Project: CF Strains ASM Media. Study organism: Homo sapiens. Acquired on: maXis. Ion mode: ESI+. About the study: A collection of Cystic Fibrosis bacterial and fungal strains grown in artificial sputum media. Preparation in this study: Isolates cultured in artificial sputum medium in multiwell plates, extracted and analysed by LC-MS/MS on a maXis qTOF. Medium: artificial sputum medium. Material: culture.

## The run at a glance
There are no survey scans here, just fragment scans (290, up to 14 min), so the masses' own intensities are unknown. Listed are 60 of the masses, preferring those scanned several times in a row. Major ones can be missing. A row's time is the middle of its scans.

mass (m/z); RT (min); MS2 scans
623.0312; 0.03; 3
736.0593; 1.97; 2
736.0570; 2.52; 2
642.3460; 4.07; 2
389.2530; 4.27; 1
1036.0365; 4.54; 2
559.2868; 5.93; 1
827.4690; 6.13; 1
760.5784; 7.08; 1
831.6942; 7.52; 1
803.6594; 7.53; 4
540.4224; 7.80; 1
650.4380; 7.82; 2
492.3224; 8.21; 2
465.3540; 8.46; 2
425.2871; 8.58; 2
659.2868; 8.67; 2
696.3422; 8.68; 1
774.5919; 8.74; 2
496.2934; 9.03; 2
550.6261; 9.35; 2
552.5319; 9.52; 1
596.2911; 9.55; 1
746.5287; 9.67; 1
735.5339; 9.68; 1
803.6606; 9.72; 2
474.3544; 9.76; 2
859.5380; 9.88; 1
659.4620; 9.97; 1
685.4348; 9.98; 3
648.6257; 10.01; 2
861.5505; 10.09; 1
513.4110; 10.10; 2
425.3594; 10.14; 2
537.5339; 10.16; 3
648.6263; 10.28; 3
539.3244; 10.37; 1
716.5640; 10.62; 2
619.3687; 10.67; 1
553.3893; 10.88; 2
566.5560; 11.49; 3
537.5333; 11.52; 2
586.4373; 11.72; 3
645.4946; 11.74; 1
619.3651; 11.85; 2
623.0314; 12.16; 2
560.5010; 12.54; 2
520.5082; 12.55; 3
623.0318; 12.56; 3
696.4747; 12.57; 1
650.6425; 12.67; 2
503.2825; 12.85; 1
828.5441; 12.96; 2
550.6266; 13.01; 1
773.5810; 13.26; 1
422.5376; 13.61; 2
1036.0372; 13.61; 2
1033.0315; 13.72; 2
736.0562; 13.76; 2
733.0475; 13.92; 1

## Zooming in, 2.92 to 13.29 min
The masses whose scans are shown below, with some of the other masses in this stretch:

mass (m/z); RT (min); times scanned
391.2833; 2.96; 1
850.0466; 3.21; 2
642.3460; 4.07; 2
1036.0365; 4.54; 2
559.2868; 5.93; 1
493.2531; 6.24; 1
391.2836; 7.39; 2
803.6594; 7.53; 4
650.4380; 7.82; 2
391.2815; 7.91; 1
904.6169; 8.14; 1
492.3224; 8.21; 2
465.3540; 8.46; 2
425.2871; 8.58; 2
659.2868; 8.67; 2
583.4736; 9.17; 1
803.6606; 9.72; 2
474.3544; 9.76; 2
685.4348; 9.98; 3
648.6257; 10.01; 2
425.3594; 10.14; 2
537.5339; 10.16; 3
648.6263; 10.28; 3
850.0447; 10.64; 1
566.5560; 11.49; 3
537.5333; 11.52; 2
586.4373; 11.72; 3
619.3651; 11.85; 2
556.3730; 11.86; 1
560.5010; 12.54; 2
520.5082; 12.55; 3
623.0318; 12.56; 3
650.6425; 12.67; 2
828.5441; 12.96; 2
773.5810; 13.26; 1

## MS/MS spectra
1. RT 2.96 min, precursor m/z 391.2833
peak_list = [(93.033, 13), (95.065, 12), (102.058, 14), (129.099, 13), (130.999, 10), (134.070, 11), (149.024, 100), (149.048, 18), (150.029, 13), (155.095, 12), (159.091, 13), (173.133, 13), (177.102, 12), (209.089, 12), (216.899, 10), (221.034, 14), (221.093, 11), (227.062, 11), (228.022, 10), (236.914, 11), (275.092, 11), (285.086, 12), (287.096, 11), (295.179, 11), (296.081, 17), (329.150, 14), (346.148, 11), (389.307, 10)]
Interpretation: Tentative composition C24H39O4+. Much of the strong signal is not assigned to this ion.

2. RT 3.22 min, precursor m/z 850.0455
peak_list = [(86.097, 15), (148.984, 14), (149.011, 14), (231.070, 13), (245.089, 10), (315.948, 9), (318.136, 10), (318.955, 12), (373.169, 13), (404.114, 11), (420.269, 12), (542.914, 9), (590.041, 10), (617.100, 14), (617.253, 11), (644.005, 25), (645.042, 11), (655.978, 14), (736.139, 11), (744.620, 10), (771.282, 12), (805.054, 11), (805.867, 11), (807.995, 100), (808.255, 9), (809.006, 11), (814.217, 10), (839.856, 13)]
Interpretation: Precursor loses C3H6 to 807.995. Small ions: 86.097 C5H12N+.

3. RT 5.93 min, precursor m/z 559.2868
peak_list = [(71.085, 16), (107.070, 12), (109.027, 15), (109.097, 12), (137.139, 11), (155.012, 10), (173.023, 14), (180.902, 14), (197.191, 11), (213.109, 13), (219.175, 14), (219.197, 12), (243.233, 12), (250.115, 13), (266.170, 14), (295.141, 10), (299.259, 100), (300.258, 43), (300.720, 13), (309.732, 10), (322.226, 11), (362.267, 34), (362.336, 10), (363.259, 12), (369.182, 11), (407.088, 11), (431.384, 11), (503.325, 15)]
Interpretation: Small ions: 107.070 C4H11O3+, 71.085 C5H11+.

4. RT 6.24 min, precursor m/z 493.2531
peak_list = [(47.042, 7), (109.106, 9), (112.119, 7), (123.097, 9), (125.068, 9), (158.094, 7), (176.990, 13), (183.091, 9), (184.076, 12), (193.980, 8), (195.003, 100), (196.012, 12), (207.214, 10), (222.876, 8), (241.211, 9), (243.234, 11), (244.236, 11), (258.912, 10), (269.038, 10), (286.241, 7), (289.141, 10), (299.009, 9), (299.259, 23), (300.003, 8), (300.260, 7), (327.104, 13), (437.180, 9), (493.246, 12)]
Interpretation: Probably LPG 15:0, C21H43O9P, as [M+Na]+. (p = 0.72).
Annotated peaks:
- m/z 195.003 C3H9NaO6P+
- m/z 289.141 C10H26O7P+
- m/z 299.259 C18H35O3+

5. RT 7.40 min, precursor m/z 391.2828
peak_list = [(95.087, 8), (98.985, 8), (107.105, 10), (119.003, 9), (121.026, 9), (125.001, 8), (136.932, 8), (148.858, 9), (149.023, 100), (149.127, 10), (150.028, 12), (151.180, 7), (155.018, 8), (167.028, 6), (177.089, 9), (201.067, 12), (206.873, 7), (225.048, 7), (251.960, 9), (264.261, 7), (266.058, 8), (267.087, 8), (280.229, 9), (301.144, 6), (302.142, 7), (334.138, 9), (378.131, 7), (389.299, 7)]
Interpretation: Tentatively Dioctyl Phthalate, CCCCCCCCOC(=O)c1ccccc1C(=O)OCCCCCCCC or a related isomer (C24H38O4, [M+H]+). (p = 0.69).
Annotated peaks:
- m/z 95.087 C7H11+
- m/z 149.023 C8H5O3+

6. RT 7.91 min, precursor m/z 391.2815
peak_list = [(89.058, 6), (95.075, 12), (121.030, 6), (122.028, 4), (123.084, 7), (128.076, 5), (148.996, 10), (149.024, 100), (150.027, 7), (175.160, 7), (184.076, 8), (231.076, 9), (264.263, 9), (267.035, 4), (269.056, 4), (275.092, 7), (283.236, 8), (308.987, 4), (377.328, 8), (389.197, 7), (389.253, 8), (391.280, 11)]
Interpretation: C24H39O4+; most likely C24H38O4 as [M+H]+. No structure assigned. (p = 0.82). Likely class: Benzene and substituted derivatives. A better scan would help confirm this.
Chance of each structure for C24H38O4 [M+H]+:
- 2-hexadecoxycarbonylbenzoic acid, CCCCCCCCCCCCCCCCOC(=O)c1ccccc1C(=O)O (0.04)
- Dioctyl Phthalate, CCCCCCCCOC(=O)c1ccccc1C(=O)OCCCCCCCC (0.04)
- 2-O-octan-3-yl 1-O-octyl benzene-1,2-dicarboxylate, CCCCCCCCOC(=O)c1ccccc1C(=O)OC(CC)CCCCC (0.03)
- something else (0.89)
Annotated peaks:
- m/z 149.024 C8H5O3+
- m/z 391.280 C24H39O4+ (precursor)

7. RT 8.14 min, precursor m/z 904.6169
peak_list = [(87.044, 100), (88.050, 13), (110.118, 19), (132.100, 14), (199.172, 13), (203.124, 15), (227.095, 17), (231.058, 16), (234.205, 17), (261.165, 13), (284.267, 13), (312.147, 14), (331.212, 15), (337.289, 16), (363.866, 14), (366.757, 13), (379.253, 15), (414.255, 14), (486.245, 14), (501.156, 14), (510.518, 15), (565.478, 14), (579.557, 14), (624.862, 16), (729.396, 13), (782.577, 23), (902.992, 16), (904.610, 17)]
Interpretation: Small ions: 87.044 C4H7O2+.

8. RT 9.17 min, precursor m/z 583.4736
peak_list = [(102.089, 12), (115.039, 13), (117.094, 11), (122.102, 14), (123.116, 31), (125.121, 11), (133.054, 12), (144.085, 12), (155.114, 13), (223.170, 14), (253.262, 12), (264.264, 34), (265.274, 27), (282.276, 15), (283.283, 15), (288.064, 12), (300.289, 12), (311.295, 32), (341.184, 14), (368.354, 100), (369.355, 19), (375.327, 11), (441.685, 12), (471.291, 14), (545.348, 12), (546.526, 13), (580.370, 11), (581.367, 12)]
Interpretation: Small ions: 115.039 C5H7O3+.

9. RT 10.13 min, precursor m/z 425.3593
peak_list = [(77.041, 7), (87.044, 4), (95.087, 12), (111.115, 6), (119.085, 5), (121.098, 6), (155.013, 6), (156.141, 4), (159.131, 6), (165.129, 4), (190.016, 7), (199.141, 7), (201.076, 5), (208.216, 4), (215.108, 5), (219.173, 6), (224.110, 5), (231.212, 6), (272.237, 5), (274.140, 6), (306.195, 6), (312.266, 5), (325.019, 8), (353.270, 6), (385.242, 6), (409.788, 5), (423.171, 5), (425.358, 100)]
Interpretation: Small ions: 119.085 C9H11+, 95.087 C7H11+, 87.044 C4H7O2+.

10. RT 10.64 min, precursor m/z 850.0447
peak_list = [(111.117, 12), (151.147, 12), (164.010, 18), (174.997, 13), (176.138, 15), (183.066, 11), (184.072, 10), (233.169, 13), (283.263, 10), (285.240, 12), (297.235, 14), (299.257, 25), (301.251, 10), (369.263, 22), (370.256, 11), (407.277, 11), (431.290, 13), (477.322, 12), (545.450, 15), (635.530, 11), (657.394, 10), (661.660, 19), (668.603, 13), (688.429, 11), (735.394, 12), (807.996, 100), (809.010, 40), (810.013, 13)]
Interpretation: Precursor loses C3H6 to 807.996. Small ions: 111.117 C8H15+.

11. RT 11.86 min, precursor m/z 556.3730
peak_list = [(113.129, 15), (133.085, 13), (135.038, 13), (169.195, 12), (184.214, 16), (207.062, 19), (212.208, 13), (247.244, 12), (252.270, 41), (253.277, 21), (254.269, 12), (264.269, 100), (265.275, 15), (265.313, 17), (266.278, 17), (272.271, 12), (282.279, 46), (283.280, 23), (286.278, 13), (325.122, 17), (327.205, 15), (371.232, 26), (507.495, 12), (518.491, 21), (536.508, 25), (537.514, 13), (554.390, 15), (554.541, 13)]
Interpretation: Tentatively the lipid CerP 28:1;O2 (C28H56NO6P, [M+Na]+).

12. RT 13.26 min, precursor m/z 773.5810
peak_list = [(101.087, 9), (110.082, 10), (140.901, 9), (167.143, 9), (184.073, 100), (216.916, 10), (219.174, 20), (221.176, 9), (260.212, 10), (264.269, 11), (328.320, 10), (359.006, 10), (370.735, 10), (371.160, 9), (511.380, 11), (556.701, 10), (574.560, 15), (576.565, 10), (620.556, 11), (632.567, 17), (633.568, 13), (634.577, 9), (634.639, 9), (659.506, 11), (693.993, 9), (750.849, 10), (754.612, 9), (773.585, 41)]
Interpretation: Tentative composition C42H82N2O8P+. (p = 0.75). Likely class: Glycerophospholipids.
Annotated peaks:
- m/z 167.143 C11H19O+
- m/z 184.073 C5H15NO4P+
- m/z 219.174 C15H23O+
- m/z 264.269 C18H34N+
- m/z 328.320 C20H42NO2+
- m/z 634.577 C40H76NO4+
- m/z 659.506 C37H72O7P+
- m/z 773.585 C42H82N2O8P+ (precursor)

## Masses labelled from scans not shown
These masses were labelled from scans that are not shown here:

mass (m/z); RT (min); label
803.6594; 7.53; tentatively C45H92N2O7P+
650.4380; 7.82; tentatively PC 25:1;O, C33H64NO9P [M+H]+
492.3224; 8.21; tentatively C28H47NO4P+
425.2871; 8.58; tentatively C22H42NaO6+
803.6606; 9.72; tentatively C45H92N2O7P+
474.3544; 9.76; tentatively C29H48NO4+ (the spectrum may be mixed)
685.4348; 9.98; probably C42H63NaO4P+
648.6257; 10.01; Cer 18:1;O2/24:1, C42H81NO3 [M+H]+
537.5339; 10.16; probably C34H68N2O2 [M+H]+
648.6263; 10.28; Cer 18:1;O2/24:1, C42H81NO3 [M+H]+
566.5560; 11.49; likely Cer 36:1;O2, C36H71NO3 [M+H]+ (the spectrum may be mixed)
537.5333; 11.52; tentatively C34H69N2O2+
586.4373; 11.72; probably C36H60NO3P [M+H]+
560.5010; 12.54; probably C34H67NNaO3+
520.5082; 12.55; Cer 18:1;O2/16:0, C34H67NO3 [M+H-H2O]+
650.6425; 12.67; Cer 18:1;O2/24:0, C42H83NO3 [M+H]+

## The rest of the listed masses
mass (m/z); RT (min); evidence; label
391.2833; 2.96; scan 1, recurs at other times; tentatively C24H39O4+ (the spectrum may be mixed) (perhaps background, or a peak's tail)
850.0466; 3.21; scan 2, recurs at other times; no label (perhaps background, or a peak's tail)
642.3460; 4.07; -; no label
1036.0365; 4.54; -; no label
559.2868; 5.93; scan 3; no label
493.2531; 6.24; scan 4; likely LPG 15:0, C21H43O9P [M+Na]+
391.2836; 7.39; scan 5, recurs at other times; tentatively Dioctyl Phthalate or an isomer, C24H38O4 [M+H]+, usually a lab contaminant (perhaps background, or a peak's tail)
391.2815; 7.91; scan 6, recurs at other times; probably C24H38O4 [M+H]+ (perhaps background, or a peak's tail)
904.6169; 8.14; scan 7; no label
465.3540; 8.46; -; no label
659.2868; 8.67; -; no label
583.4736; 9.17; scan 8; no label
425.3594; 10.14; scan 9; no label
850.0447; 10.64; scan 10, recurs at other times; no label (perhaps background, or a peak's tail)
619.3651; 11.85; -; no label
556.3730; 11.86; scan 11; tentatively CerP 28:1;O2, C28H56NO6P [M+Na]+
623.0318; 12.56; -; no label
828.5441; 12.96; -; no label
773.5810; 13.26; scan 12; tentatively C42H82N2O8P+